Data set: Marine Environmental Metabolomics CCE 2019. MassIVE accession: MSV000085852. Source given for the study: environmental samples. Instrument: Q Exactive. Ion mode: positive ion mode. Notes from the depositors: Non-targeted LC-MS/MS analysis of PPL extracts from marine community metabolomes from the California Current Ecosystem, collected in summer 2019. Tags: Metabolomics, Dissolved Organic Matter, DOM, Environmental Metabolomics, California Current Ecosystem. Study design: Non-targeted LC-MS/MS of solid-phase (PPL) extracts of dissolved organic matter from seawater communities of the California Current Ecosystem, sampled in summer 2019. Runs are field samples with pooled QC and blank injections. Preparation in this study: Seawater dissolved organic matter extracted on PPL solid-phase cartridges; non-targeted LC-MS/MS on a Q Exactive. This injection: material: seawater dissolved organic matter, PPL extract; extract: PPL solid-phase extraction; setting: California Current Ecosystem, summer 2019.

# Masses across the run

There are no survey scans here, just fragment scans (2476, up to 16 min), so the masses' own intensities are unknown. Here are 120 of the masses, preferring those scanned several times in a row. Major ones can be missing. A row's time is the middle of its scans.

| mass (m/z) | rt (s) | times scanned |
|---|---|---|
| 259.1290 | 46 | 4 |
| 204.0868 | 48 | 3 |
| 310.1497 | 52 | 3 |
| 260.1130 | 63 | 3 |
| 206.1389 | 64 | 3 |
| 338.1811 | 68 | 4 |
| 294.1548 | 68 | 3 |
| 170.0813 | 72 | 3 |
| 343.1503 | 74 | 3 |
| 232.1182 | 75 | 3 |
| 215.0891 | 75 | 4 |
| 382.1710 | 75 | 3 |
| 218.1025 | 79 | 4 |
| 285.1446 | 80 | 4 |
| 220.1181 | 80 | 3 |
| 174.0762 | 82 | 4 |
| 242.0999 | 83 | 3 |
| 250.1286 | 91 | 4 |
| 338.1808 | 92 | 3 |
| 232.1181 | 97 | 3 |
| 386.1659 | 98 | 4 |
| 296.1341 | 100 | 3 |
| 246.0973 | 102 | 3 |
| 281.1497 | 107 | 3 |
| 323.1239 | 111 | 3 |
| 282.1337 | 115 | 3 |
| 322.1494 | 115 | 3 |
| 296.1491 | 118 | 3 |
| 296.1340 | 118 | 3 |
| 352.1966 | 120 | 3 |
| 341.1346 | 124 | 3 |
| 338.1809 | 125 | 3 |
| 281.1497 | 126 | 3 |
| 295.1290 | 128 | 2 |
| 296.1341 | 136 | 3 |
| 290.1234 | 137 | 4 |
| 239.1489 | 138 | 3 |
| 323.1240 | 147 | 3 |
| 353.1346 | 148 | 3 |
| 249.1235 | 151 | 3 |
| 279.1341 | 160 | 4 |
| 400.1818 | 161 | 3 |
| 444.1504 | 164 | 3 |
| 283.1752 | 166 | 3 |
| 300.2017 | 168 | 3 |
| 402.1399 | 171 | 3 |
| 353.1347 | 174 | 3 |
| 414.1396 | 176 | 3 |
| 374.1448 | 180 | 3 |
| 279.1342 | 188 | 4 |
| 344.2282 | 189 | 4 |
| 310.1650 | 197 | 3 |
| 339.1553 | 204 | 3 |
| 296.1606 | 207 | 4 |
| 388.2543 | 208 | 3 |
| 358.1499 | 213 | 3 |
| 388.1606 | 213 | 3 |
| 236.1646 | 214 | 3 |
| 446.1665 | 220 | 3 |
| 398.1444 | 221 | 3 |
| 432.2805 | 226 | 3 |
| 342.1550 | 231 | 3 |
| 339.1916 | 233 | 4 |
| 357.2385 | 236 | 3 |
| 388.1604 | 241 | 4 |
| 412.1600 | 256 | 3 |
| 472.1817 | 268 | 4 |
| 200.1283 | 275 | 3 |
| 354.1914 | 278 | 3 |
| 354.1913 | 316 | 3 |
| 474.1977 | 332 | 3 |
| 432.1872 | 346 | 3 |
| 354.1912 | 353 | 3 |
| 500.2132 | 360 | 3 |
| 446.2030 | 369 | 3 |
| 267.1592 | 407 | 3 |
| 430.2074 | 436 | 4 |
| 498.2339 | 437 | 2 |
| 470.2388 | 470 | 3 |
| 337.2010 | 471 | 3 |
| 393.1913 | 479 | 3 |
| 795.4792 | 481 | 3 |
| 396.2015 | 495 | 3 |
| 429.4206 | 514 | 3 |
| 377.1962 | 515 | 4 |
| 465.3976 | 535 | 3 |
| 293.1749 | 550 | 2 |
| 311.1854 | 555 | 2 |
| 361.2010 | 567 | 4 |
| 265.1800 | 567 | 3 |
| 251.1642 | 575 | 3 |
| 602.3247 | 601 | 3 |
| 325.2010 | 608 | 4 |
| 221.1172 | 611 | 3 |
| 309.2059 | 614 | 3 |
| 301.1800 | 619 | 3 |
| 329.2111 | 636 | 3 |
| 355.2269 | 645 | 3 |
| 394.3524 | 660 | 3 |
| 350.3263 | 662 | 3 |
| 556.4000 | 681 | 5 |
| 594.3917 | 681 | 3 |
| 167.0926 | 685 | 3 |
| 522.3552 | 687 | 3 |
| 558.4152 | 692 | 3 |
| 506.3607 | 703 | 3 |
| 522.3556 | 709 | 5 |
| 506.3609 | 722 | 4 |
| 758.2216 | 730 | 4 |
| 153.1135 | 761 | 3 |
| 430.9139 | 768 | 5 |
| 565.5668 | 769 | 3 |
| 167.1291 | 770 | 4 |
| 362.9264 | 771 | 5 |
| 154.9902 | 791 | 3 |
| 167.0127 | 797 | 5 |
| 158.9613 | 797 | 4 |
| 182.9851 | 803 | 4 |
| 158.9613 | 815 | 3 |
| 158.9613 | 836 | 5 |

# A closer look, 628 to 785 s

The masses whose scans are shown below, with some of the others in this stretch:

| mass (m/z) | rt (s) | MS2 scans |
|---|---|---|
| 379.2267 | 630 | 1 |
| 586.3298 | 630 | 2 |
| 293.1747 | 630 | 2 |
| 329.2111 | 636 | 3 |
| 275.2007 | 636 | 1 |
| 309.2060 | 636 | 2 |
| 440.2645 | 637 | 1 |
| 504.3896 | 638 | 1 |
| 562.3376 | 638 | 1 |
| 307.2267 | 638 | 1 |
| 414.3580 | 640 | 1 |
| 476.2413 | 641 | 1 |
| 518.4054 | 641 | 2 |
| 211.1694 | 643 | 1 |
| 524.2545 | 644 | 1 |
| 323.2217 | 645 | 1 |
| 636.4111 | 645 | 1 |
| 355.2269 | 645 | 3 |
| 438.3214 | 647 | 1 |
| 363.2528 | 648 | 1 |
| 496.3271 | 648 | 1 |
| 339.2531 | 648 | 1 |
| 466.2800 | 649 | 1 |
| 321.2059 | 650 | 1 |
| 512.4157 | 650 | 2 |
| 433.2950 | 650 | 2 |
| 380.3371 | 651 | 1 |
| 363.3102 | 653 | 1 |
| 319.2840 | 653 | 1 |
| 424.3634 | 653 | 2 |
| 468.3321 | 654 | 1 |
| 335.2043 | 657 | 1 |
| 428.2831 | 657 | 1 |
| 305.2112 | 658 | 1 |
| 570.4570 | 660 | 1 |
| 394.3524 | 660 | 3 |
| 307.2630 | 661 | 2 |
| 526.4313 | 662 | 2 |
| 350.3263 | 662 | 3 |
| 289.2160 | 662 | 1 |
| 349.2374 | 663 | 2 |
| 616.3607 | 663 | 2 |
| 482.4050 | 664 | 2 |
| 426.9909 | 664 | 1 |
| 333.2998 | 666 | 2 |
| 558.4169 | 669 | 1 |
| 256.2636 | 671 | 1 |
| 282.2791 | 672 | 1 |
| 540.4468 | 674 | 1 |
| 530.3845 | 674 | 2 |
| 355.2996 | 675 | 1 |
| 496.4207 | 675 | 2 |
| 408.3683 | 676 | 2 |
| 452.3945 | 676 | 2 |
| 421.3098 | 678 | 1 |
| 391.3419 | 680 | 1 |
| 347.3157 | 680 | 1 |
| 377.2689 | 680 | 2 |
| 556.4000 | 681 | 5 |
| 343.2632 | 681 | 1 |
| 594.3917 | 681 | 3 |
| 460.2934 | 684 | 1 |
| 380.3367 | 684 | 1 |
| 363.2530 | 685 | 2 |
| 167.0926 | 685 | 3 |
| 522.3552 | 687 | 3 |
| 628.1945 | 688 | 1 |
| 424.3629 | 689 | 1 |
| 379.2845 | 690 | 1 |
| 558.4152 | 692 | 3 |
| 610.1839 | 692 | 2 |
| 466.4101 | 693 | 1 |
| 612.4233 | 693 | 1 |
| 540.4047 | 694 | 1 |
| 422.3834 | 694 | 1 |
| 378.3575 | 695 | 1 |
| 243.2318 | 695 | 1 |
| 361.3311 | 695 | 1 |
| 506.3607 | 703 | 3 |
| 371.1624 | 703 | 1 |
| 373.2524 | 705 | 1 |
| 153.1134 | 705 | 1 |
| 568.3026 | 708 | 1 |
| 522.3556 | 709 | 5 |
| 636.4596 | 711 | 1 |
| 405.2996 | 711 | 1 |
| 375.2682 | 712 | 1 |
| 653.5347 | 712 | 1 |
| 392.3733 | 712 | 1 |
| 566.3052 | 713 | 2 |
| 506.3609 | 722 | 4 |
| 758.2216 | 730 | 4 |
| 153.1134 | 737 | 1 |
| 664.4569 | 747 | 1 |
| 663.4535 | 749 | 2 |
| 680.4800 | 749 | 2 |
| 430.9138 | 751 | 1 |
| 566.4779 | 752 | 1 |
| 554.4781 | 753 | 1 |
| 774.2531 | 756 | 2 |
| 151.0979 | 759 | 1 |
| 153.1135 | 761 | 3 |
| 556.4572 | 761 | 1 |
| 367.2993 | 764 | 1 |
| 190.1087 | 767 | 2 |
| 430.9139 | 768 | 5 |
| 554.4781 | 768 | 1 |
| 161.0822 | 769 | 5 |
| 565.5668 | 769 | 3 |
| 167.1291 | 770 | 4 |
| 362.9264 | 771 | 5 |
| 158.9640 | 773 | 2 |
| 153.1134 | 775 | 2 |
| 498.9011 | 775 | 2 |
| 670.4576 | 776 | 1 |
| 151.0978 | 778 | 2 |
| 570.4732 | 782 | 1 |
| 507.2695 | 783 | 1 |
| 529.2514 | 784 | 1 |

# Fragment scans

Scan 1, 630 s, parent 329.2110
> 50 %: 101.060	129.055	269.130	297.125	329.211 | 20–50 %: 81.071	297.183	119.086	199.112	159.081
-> Ion formula C21H29O3+; adduct and structure open. Confidence 0.99.
Peaks:
81.071 C6H9+
101.060 C5H9O2+
119.086 C9H11+
129.055 C6H9O3+
159.081 C11H11O+
199.112 C14H15O+
329.211 C21H29O3+ (precursor)

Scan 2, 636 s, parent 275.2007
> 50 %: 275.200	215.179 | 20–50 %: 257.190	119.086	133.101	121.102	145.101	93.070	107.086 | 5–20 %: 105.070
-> Ion formula C18H27O2+; adduct and structure open. Confidence 1.00.
Peaks:
93.070 C7H9+
105.070 C8H9+
107.086 C8H11+
119.086 C9H11+
121.102 C9H13+
133.101 C10H13+
215.179 C16H23+
257.190 C18H25O+
275.200 C18H27O2+ (precursor)

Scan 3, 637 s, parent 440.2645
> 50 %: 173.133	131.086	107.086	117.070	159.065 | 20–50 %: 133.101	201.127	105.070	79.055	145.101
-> Likely formula C23H34O7 ([M+NH4]+, ion C23H38NO7+). Confidence 0.99.
Peaks:
79.055 C6H7+
105.070 C8H9+
107.086 C8H11+
117.070 C9H9+
131.086 C10H11+
133.101 C10H13+
159.065 C7H11O4+
173.133 C13H17+
201.127 C14H17O+

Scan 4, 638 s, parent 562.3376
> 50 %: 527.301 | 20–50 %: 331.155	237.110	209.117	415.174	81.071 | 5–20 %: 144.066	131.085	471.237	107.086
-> Best ion formula, uncertain: C31H48NO8+. Confidence 0.81.
Peaks:
81.071 C6H9+
107.086 C8H11+
131.085 C10H11+
144.066 C6H10NO3+
209.117 C12H17O3+
331.155 C19H23O5+
527.301 C31H43O7+

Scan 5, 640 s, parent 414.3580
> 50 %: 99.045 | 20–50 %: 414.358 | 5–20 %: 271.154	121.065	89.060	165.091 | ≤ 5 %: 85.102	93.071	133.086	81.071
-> Likely formula C24H48NO4 ([M]+, ion C24H48NO4+). Confidence 0.79.
Peaks:
85.102 C6H13+
93.071 C7H9+
99.045 C5H7O2+
121.065 C8H9O+
165.091 C10H13O2+
414.358 C24H48NO4+ (precursor)

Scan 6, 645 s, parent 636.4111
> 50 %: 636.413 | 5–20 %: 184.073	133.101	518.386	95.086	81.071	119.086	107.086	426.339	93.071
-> Formula only (level 4): ion C35H58NO9+; adduct uncertain.
Peaks:
81.071 C6H9+
93.071 C7H9+
95.086 C7H11+
107.086 C8H11+
119.086 C9H11+
133.101 C10H13+
426.339 C28H44NO2+
518.386 C31H52NO5+
636.413 C35H58NO9+ (precursor)

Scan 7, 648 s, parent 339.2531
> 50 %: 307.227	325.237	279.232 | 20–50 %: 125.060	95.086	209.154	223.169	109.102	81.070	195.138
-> Ion formula C20H35O4+; adduct and structure open. Confidence 0.99.
Peaks:
81.070 C6H9+
95.086 C7H11+
109.102 C8H13+
125.060 C7H9O2+
195.138 C12H19O2+
209.154 C13H21O2+
223.169 C14H23O2+
279.232 C18H31O2+
307.227 C19H31O3+
325.237 C19H33O4+

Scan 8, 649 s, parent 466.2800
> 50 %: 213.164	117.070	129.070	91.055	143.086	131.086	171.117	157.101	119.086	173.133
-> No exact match. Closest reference: Gelomulide O, CC(=O)OC1CC(OC(C)=O)C2(C)C(CCC34OC3C3=C(C)C(=O)OC3CC42)C1(C)C ([M+NH4]+ 450.2486), shifted by +16.0313 (+CH4). Ion C25H40NO7+, neutral C25H36O7. Treat the relationship as a lead only.
Peaks:
91.055 C7H7+
117.070 C9H9+
119.086 C9H11+
129.070 C10H9+
131.086 C10H11+
143.086 C11H11+
157.101 C12H13+
171.117 C13H15+
173.133 C13H17+
213.164 C16H21+

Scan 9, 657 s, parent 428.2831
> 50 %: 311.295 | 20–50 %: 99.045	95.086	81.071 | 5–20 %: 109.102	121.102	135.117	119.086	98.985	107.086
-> Best ion formula, uncertain: C23H42NO4S+. Confidence 0.59.
Peaks:
81.071 C6H9+
95.086 C7H11+
99.045 C5H7O2+
107.086 C8H11+
109.102 C8H13+
119.086 C9H11+
121.102 C9H13+
135.117 C10H15+
311.295 C20H39O2+

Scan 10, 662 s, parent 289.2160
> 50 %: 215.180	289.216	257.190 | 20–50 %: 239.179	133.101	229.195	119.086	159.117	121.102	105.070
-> Ion formula C19H29O2+; adduct and structure open. Confidence 1.00.
Peaks:
105.070 C8H9+
119.086 C9H11+
121.102 C9H13+
133.101 C10H13+
159.117 C12H15+
215.180 C16H23+
229.195 C17H25+
239.179 C18H23+
257.190 C18H25O+
289.216 C19H29O2+ (precursor)

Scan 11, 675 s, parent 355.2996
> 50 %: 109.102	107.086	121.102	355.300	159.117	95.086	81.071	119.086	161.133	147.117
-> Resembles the [M+H-H2O]+ spectrum of 24-oxocholesterol (LMST01010133) (CC(C)C(=O)CCC(C)C1CCC2C3CC=C4CC(O)CCC4(C)C3CCC12C, m/z 383.3308); the precursor differs by -C2H4. That gives C25H39O+. The formula is firmer than the structure.
Peaks:
81.071 C6H9+
95.086 C7H11+
107.086 C8H11+
109.102 C8H13+
119.086 C9H11+
121.102 C9H13+
147.117 C11H15+
159.117 C12H15+
161.133 C12H17+
355.300 C25H39O+ (precursor)

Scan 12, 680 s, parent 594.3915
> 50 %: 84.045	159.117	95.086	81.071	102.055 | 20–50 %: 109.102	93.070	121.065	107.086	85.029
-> Best formula C33H56NO6P as [M+H]+; not identified further.
Peaks:
81.071 C6H9+
84.045 C4H6NO+
85.029 C4H5O2+
93.070 C7H9+
95.086 C7H11+
102.055 C4H8NO2+
107.086 C8H11+
109.102 C8H13+
121.065 C8H9O+
159.117 C12H15+

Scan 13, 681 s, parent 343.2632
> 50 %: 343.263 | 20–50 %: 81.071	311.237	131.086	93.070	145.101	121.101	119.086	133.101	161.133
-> Ion formula C23H35O2+; adduct and structure open. Confidence 1.00. Likely class: Fatty Acyls.
Peaks:
81.071 C6H9+
93.070 C7H9+
119.086 C9H11+
121.101 C9H13+
131.086 C10H11+
133.101 C10H13+
161.133 C12H17+
311.237 C22H31O+
343.263 C23H35O2+ (precursor)

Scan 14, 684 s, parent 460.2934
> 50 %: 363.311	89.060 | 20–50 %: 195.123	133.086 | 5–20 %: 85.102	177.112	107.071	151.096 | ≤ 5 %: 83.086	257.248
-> Likely CCCCCCCCCCCCOCCOCCOCCOCCOS(=O)(=O)O or a close isomer (C20H42O8S, [M+NH4]+). Confidence 0.75. Likely class: Organic sulfuric acids and derivatives.
Peaks:
85.102 C6H13+
89.060 C4H9O2+
107.071 C4H11O3+
133.086 C6H13O3+
151.096 C6H15O4+
177.112 C8H17O4+
195.123 C8H19O5+
363.311 C20H43O5+

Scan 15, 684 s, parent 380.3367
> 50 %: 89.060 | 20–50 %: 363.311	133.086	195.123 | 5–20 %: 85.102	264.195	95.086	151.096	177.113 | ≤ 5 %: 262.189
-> Likely 3,6,9,12-Tetraoxatetracosan-1-ol, CCCCCCCCCCCCOCCOCCOCCOCCO or a close isomer (C20H42O5, [M+NH4]+). Confidence 0.81. Likely class: Organooxygen compounds.
Peaks:
85.102 C6H13+
95.086 C7H11+
151.096 C6H15O4+
195.123 C8H19O5+
363.311 C20H43O5+

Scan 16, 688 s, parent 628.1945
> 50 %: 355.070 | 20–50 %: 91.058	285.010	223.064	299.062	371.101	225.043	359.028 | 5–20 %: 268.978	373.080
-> Reads as siloxane background ion. Confidence 0.95.

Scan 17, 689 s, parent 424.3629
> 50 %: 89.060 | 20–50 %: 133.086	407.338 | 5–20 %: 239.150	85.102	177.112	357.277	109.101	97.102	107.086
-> Likely Laureth-5, CCCCCCCCCCCCOCCOCCOCCOCCOCCO or a close isomer (C22H46O6, [M+NH4]+). Confidence 0.79. Likely class: Organooxygen compounds.
Peaks:
85.102 C6H13+
97.102 C7H13+
107.086 C8H11+
109.101 C8H13+
239.150 C10H23O6+
407.338 C22H47O6+

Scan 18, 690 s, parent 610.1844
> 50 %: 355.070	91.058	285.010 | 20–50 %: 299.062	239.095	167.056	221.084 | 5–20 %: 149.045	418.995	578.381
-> Reads as siloxane background ion. Confidence 0.95.

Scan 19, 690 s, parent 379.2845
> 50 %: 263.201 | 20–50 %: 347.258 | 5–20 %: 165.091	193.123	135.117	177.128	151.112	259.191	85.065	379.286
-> Ion formula C23H39O4+; adduct and structure open. Confidence 0.94.
Peaks:
85.065 C5H9O+
135.117 C10H15+
151.112 C10H15O+
165.091 C10H13O2+
177.128 C12H17O+
193.123 C12H17O2+
259.191 C14H27O4+
263.201 C17H27O2+
347.258 C22H35O3+
379.286 C23H39O4+ (precursor)

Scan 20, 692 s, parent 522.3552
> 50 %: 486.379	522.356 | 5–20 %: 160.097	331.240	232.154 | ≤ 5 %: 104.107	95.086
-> Neutral losses: HCl to 486.379. By mass alone: 160.097 C7H14NO3+.

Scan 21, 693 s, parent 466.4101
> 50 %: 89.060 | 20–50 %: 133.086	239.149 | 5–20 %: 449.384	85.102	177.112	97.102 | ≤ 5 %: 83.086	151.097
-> Tentatively CCCCCCCCCCCCCCCOCCOCCOCCOCCOCCO or a related isomer (C25H52O6, [M+NH4]+). Confidence 0.54. Likely class: Organooxygen compounds.
Peaks:
83.086 C6H11+
85.102 C6H13+
97.102 C7H13+
151.097 C6H15O4+
239.149 C10H23O6+
449.384 C25H53O6+

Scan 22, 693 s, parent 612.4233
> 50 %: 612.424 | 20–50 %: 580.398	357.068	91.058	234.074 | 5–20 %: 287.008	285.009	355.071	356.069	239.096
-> Neutral losses: CH4O to 580.398.

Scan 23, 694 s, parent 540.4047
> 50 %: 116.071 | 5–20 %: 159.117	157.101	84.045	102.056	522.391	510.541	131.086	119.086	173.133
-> Best ion formula, uncertain: C34H54NO4+. Confidence 0.74.
Peaks:
84.045 C4H6NO+
102.056 C4H8NO2+
116.071 C5H10NO2+
119.086 C9H11+
131.086 C10H11+
157.101 C12H13+
159.117 C12H15+
173.133 C13H17+

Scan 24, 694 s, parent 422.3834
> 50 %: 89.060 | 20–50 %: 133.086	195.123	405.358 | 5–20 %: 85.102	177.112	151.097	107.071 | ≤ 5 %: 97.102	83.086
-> Tentatively 2-[2-[2-(2-pentadecoxyethoxy)ethoxy]ethoxy]ethanol, CCCCCCCCCCCCCCCOCCOCCOCCOCCO or a related isomer (C23H48O5, [M+NH4]+). Confidence 0.52. Likely class: Organooxygen compounds.
Peaks:
85.102 C6H13+
97.102 C7H13+
107.071 C4H11O3+
151.097 C6H15O4+
195.123 C8H19O5+
405.358 C23H49O5+

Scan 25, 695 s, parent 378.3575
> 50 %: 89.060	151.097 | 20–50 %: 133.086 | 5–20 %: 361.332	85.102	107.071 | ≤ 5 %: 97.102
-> Tentatively 2-[2-(2-pentadecoxyethoxy)ethoxy]ethanol, CCCCCCCCCCCCCCCOCCOCCOCCO or a related isomer (C21H44O4, [M+NH4]+). Confidence 0.66. Likely class: Organooxygen compounds.
Peaks:
85.102 C6H13+
107.071 C4H11O3+
151.097 C6H15O4+
361.332 C21H45O4+

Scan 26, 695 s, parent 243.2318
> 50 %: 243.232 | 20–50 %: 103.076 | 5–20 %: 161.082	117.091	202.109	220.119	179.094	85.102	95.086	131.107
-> Likely formula C15H30O2 ([M+H]+, ion C15H31O2+). Confidence 0.98. Likely class: Fatty Acyls.
Possible structures for C15H30O2 [M+H]+ (probability):
13% Methyl tetradecanoate, CCCCCCCCCCCCCC(=O)OC
87% something else
Peaks:
85.102 C6H13+
95.086 C7H11+
103.076 C5H11O2+
117.091 C6H13O2+
131.107 C7H15O2+
243.232 C15H31O2+ (precursor)

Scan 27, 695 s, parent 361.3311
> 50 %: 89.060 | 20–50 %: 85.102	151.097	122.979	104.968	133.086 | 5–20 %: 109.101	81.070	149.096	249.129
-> Comes out with scan 25, and together they fit one molecule, C21H44O4, as [M+NH4]+ there and [M+H]+ here. Tentatively 2-[2-(2-pentadecoxyethoxy)ethoxy]ethanol, CCCCCCCCCCCCCCCOCCOCCOCCO or a related isomer (C21H44O4, [M+H]+). Confidence 0.58.
Peaks:
81.070 C6H9+
85.102 C6H13+
109.101 C8H13+
151.097 C6H15O4+

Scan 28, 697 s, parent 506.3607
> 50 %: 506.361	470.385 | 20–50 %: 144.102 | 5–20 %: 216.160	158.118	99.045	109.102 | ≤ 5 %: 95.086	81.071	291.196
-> Best ion formula, uncertain: C26H53NO6P+. The call may need more than this one scan.

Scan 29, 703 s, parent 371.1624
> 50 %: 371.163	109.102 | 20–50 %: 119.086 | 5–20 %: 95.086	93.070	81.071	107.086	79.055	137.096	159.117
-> Reads as siloxane background ion. A better scan would help confirm this. Confidence 0.93.

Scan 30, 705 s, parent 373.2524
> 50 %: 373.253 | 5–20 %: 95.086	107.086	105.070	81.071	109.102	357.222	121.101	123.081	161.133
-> Candidate ion formulas, none certain: C27H33O+ 0.89. If C27H33O+: assigned product ions: 357.222 C26H29O+, 161.133 C12H17+, 123.081 C8H11O+, 121.101 C9H13+, 109.102 C8H13+, 107.086 C8H11+, 105.070 C8H9+, 95.086 C7H11+, 81.071 C6H9+.

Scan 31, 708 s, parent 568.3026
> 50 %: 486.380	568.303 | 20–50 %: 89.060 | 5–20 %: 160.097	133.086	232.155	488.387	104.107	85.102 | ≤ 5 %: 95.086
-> By mass alone: 160.097 C7H14NO3+, 133.086 C6H13O3+, 104.107 C5H14NO+, 89.060 C4H9O2+, 85.102 C6H13+. Often a marker: 89.060 (polyethylene glycol unit); isomers are possible.

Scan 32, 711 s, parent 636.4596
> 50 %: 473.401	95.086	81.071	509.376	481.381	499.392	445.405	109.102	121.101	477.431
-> By mass alone: 121.101 C9H13+, 109.102 C8H13+, 95.086 C7H11+, 81.071 C6H9+.

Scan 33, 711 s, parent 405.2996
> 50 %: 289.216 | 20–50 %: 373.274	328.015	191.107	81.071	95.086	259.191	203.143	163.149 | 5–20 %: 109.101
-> Likely formula C25H40O4 ([M+H]+, ion C25H41O4+). Confidence 0.87.
Peaks:
81.071 C6H9+
95.086 C7H11+
109.101 C8H13+
163.149 C12H19+
191.107 C12H15O2+
203.143 C14H19O+
259.191 C14H27O4+
289.216 C19H29O2+
373.274 C24H37O3+

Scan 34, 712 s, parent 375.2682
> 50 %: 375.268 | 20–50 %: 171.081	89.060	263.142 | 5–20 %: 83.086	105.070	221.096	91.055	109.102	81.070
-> Best ion formula, uncertain: C27H35O+. A better scan would help confirm this. Confidence 0.75.
Peaks:
81.070 C6H9+
83.086 C6H11+
91.055 C7H7+
105.070 C8H9+
109.102 C8H13+
171.081 C12H11O+
221.096 C16H13O+
375.268 C27H35O+ (precursor)

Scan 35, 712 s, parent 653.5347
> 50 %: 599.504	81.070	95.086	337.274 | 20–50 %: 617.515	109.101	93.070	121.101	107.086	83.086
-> Best ion formula, uncertain: C39H73O7+.
Peaks:
81.070 C6H9+
83.086 C6H11+
93.070 C7H9+
95.086 C7H11+
107.086 C8H11+
109.101 C8H13+
121.101 C9H13+
337.274 C21H37O3+
599.504 C39H67O4+
617.515 C39H69O5+

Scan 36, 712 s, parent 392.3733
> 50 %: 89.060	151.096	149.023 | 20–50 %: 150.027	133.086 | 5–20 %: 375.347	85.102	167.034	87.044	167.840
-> Likely 2-[2-(2-hexadecoxyethoxy)ethoxy]ethanol, CCCCCCCCCCCCCCCCOCCOCCOCCO or a close isomer (C22H46O4, [M+NH4]+). Confidence 0.72.
Peaks:
85.102 C6H13+
87.044 C4H7O2+
151.096 C6H15O4+
375.347 C22H47O4+

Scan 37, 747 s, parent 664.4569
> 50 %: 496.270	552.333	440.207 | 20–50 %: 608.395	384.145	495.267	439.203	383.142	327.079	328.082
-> Ion formula C42H64O4P+; adduct and structure open. What was isolated is the M+1 isotope of that ion.

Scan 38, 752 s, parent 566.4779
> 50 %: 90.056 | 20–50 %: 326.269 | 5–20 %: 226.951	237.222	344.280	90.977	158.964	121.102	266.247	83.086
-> Likely formula C34H63NO5 ([M+H]+, ion C34H64NO5+). Confidence 0.98.
Possible structures for C34H63NO5 [M+H]+ (probability):
14% COC(=O)CNC(=O)CC(CCCCCCCCCCC(C)C)OC(=O)CCC=CCCCCCCCC(C)C (in silico)
86% something else
Peaks:
83.086 C6H11+
90.056 C3H8NO2+
121.102 C9H13+
237.222 C16H29O+
326.269 C19H36NO3+
344.280 C19H38NO4+

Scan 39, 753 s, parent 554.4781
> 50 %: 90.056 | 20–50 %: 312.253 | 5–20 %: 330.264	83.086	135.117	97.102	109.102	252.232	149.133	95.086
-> Ion formula C33H64NO5+; adduct and structure open. Confidence 1.00. Likely class: Carboxylic acids and derivatives.
Peaks:
83.086 C6H11+
90.056 C3H8NO2+
95.086 C7H11+
97.102 C7H13+
109.102 C8H13+
135.117 C10H15+
149.133 C11H17+
252.232 C16H30NO+
312.253 C18H34NO3+
330.264 C18H36NO4+

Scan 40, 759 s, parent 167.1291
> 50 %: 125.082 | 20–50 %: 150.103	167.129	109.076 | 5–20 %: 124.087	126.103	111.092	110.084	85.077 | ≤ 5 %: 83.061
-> Likely formula C8H14N4 ([M+H]+, ion C8H15N4+). Confidence 0.89.
Peaks:
83.061 C4H7N2+
85.077 C4H9N2+
109.076 C6H9N2+
111.092 C6H11N2+
124.087 C6H10N3+
125.082 C5H9N4+
126.103 C6H12N3+
150.103 C8H12N3+
167.129 C8H15N4+ (precursor)

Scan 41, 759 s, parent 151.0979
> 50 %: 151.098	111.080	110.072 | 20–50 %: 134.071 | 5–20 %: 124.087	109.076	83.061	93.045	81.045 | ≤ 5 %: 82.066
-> Ion formula C7H11N4+; adduct and structure open. Confidence 0.99.
Peaks:
81.045 C4H5N2+
82.066 C5H8N+
83.061 C4H7N2+
93.045 C5H5N2+
109.076 C6H9N2+
110.072 C5H8N3+
124.087 C6H10N3+
134.071 C7H8N3+
151.098 C7H11N4+ (precursor)

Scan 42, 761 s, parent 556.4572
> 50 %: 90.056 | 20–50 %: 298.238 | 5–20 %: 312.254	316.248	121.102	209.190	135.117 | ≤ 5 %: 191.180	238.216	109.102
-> Ion formula C32H62NO6+; adduct and structure open. Confidence 0.97. Likely class: Carboxylic acids and derivatives.
Peaks:
90.056 C3H8NO2+
109.102 C8H13+
121.102 C9H13+
135.117 C10H15+
191.180 C14H23+
209.190 C14H25O+
238.216 C15H28NO+
298.238 C17H32NO3+
312.254 C18H34NO3+
316.248 C17H34NO4+

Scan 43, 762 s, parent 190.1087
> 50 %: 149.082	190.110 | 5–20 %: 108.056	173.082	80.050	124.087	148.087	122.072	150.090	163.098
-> Ion formula C9H12N5+; adduct and structure open. Confidence 0.99.
Peaks:
80.050 C5H6N+
108.056 C5H6N3+
122.072 C6H8N3+
124.087 C6H10N3+
148.087 C8H10N3+
149.082 C7H9N4+
150.090 C7H10N4+•
163.098 C8H11N4+
173.082 C9H9N4+
190.110 C9H12N5+ (precursor)

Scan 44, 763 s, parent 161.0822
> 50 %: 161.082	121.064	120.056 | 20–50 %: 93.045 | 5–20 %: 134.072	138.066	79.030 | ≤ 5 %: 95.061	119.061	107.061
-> Ion formula C8H9N4+; adduct and structure open. Confidence 1.00.
Peaks:
79.030 C4H3N2+
93.045 C5H5N2+
95.061 C5H7N2+
119.061 C7H7N2+
120.056 C6H6N3+
121.064 C6H7N3+•
134.072 C7H8N3+
161.082 C8H9N4+ (precursor)

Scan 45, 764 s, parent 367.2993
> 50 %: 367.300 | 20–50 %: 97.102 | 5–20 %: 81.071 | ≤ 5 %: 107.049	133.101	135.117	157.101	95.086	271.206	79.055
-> Ion formula C26H39O+; adduct and structure open. Confidence 1.00. Likely class: Steroids and steroid derivatives.
Possible structures for C26H38O [M+H]+ (probability):
22% CC(C)C=CC(C)C1CCC2C3C=CC4=CC(=O)CCC4(C)C3CCC12C
7% CC(C)C=CC(C)C1CCC2C3C(=O)C=C4C=CCCC4(C)C3CCC12C (in silico)
71% something else
Peaks:
79.055 C6H7+
81.071 C6H9+
95.086 C7H11+
97.102 C7H13+
107.049 C7H7O+
133.101 C10H13+
135.117 C10H15+
157.101 C12H13+
271.206 C19H27O+
367.300 C26H39O+ (precursor)

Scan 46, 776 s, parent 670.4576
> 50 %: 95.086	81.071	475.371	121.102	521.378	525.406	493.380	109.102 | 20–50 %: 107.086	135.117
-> Best ion formula, uncertain: C42H60N3O4+. Confidence 0.56.
Peaks:
81.071 C6H9+
95.086 C7H11+
107.086 C8H11+
109.102 C8H13+
121.102 C9H13+
135.117 C10H15+
475.371 C32H47N2O+
493.380 C32H49N2O2+
521.378 C38H49O+
525.406 C33H53N2O3+

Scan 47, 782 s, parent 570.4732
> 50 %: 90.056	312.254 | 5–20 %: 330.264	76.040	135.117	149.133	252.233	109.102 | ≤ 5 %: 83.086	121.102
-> Ion formula C33H64NO6+; adduct and structure open. Confidence 0.96. Likely class: Carboxylic acids and derivatives.
Peaks:
76.040 C2H6NO2+
83.086 C6H11+
90.056 C3H8NO2+
109.102 C8H13+
121.102 C9H13+
135.117 C10H15+
149.133 C11H17+
252.233 C16H30NO+
312.254 C18H34NO3+
330.264 C18H36NO4+

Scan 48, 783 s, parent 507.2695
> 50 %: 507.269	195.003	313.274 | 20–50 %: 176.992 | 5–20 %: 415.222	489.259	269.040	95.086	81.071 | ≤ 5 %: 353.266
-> Lipid LPG 16:0 (C22H45O9P, [M+Na]+); chains and positions are not fixed. Confidence 0.93.
Peaks:
81.071 C6H9+
95.086 C7H11+
176.992 C3H7NaO5P+
195.003 C3H9NaO6P+
313.274 C19H37O3+
353.266 C19H38NaO4+
415.222 C19H37NaO6P+
489.259 C22H43NaO8P+
507.269 C22H45NaO9P+ (precursor)

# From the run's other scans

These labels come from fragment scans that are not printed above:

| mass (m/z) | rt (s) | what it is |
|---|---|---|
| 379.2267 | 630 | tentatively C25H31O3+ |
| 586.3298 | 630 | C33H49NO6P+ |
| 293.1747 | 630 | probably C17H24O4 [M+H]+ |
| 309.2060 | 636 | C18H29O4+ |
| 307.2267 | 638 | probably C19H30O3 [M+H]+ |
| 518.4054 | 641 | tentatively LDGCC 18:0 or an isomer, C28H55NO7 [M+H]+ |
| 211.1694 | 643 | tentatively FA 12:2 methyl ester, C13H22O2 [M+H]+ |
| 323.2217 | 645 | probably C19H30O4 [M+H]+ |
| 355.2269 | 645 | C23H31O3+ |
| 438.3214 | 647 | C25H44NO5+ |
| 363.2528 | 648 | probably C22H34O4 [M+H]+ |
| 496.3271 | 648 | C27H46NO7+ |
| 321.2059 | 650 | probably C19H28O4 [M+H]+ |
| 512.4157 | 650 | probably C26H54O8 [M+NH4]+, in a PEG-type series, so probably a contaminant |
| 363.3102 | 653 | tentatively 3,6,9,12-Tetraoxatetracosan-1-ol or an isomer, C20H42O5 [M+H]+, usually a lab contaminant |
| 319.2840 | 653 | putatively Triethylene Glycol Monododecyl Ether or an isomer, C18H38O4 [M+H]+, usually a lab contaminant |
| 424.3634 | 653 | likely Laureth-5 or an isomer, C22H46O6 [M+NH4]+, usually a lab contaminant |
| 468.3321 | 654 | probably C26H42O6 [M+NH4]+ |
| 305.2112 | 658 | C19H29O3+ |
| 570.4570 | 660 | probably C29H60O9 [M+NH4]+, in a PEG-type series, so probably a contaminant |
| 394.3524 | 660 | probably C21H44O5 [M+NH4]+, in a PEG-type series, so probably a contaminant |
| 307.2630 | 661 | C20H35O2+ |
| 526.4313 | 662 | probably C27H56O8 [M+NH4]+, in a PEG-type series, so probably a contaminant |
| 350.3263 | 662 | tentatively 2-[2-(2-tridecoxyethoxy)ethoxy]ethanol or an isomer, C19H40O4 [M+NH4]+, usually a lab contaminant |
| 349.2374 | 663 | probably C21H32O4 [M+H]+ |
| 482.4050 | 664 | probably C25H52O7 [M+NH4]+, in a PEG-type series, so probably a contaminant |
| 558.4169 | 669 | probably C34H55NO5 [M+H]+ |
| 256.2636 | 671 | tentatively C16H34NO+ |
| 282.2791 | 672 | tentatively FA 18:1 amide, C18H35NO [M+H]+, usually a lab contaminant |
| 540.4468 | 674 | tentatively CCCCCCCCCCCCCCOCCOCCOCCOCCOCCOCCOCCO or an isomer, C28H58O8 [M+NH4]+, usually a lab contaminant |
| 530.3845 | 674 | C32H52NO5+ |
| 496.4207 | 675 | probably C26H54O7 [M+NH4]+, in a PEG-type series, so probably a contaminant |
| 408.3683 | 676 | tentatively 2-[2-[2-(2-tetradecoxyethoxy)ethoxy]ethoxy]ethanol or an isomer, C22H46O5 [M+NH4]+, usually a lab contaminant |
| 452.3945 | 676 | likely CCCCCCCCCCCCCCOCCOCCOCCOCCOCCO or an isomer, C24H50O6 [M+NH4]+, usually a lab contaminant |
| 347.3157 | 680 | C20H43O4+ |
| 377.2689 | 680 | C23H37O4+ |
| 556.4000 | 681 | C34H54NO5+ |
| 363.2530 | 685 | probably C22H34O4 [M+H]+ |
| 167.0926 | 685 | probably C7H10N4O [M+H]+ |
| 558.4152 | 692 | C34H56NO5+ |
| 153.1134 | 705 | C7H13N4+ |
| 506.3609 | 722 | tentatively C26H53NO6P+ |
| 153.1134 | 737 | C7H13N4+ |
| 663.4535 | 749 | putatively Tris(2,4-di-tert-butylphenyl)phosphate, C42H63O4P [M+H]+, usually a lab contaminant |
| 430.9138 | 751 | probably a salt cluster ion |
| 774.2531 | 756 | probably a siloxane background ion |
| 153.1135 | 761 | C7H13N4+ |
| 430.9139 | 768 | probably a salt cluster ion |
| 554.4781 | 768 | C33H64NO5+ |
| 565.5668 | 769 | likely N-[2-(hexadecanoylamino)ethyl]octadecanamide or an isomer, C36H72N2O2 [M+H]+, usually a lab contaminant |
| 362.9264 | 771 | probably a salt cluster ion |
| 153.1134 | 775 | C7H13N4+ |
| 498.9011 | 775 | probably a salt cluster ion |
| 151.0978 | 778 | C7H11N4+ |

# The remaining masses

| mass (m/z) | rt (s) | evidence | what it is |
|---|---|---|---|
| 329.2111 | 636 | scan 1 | C21H29O3+ |
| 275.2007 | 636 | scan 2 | C18H27O2+ |
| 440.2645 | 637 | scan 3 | probably C23H34O7 [M+NH4]+ |
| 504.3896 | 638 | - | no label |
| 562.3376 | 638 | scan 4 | tentatively C31H48NO8+ |
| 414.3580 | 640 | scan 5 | probably C24H48NO4 [M]+ |
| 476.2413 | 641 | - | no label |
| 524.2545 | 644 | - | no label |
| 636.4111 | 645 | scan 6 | C35H58NO9+ |
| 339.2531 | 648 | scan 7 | C20H35O4+ |
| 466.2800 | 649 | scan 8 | probably C25H36O7 [M+NH4]+ |
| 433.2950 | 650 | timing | probably [M+H-H2O]+ of the molecule that gives 468.3321 (C26H42O6) |
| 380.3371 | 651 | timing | probably [M+NH4]+ of the molecule that gives 363.3102 (tentatively 3,6,9,12-Tetraoxatetracosan-1-ol or an isomer), usually a lab contaminant |
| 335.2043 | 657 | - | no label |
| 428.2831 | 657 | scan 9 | tentatively C23H42NO4S+ |
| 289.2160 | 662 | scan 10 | C19H29O2+ |
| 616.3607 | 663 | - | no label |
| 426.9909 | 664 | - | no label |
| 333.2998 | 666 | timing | probably [M+H]+ of the molecule that gives 350.3263 (tentatively 2-[2-(2-tridecoxyethoxy)ethoxy]ethanol or an isomer), usually a lab contaminant |
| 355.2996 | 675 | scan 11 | C25H39O+ |
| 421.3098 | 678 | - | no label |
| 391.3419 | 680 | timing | probably [M+H]+ of the molecule that gives 408.3683 (C22H46O5), usually a lab contaminant |
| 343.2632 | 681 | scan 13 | C23H35O2+ |
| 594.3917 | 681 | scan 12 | probably C33H56NO6P [M+H]+ |
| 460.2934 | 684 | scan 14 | likely CCCCCCCCCCCCOCCOCCOCCOCCOS(=O)(=O)O or an isomer, C20H42O8S [M+NH4]+, usually a lab contaminant |
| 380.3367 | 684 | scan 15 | likely 3,6,9,12-Tetraoxatetracosan-1-ol or an isomer, C20H42O5 [M+NH4]+, usually a lab contaminant |
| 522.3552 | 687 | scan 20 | no label |
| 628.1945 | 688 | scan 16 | probably a siloxane background ion |
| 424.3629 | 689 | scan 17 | likely Laureth-5 or an isomer, C22H46O6 [M+NH4]+, usually a lab contaminant |
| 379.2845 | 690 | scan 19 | C23H39O4+ |
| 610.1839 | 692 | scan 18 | probably a siloxane background ion |
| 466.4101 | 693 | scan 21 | tentatively CCCCCCCCCCCCCCCOCCOCCOCCOCCOCCO or an isomer, C25H52O6 [M+NH4]+, usually a lab contaminant |
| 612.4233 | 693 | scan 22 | no label |
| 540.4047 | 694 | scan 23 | tentatively C34H54NO4+ |
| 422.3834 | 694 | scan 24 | tentatively 2-[2-[2-(2-pentadecoxyethoxy)ethoxy]ethoxy]ethanol or an isomer, C23H48O5 [M+NH4]+, usually a lab contaminant |
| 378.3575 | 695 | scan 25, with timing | probably [M+NH4]+ of the molecule that gives 361.3311 (tentatively 2-[2-(2-pentadecoxyethoxy)ethoxy]ethanol or an isomer), usually a lab contaminant |
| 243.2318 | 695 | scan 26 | probably C15H30O2 [M+H]+ |
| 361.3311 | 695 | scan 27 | tentatively 2-[2-(2-pentadecoxyethoxy)ethoxy]ethanol or an isomer, C21H44O4 [M+H]+, usually a lab contaminant |
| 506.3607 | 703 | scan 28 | tentatively C26H53NO6P+ |
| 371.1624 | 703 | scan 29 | probably a siloxane background ion |
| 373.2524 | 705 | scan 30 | no label |
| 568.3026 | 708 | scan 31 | no label |
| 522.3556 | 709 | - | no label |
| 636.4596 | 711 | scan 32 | no label |
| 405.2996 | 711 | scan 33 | probably C25H40O4 [M+H]+ |
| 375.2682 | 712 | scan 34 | tentatively C27H35O+ |
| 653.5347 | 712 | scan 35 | tentatively C39H73O7+ |
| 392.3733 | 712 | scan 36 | likely 2-[2-(2-hexadecoxyethoxy)ethoxy]ethanol or an isomer, C22H46O4 [M+NH4]+, usually a lab contaminant |
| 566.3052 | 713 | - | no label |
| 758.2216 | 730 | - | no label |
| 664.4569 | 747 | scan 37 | perhaps an isotope peak of C42H64O4P+ |
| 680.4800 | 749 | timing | probably [M+NH4]+ of the molecule that gives 663.4535 (putatively Tris(2,4-di-tert-butylphenyl)phosphate), usually a lab contaminant |
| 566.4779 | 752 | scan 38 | probably C34H63NO5 [M+H]+ |
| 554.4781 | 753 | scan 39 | C33H64NO5+ |
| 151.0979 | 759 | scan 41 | C7H11N4+ |
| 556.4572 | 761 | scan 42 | C32H62NO6+ |
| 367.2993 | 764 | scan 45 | C26H39O+ |
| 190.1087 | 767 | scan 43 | C9H12N5+ |
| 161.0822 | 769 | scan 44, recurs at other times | C8H9N4+ (perhaps background, or a peak's tail) |
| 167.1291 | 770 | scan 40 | probably C8H14N4 [M+H]+ |
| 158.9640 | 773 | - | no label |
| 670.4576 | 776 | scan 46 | tentatively C42H60N3O4+ |
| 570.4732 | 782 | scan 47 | C33H64NO6+ |
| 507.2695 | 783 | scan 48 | LPG 16:0, C22H45O9P [M+Na]+ |
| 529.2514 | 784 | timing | probably [M+2Na-H]+ of the molecule that gives 507.2695 (LPG 16:0) |

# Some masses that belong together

- At 653 s, 2 masses probably come from one molecule, tentatively 3,6,9,12-Tetraoxatetracosan-1-ol or an isomer (C20H42O5), usually a lab contaminant: 363.3102 [M+H]+ and 380.3371 [M+NH4]+.
- At 654 s, 2 masses probably come from one molecule, C26H42O6: 468.3321 [M+NH4]+ and 433.2950 [M+H-H2O]+.
- At 662 s, 2 masses probably come from one molecule, tentatively 2-[2-(2-tridecoxyethoxy)ethoxy]ethanol or an isomer (C19H40O4), usually a lab contaminant: 350.3263 [M+NH4]+ and 333.2998 [M+H]+.
- At 676 s, 2 masses probably come from one molecule, tentatively 2-[2-[2-(2-tetradecoxyethoxy)ethoxy]ethoxy]ethanol or an isomer (C22H46O5), usually a lab contaminant: 408.3683 [M+NH4]+ and 391.3419 [M+H]+.
- At 695 s, 2 masses probably come from one molecule, tentatively 2-[2-(2-pentadecoxyethoxy)ethoxy]ethanol or an isomer (C21H44O4), usually a lab contaminant: 361.3311 [M+H]+ and 378.3575 [M+NH4]+.
- At 749 s, 2 masses probably come from one molecule, putatively Tris(2,4-di-tert-butylphenyl)phosphate (C42H63O4P), usually a lab contaminant: 663.4535 [M+H]+ and 680.4800 [M+NH4]+.
- At 783 s, 2 masses probably come from one molecule, LPG 16:0 (C22H45O9P): 507.2695 [M+Na]+ and 529.2514 [M+2Na-H]+.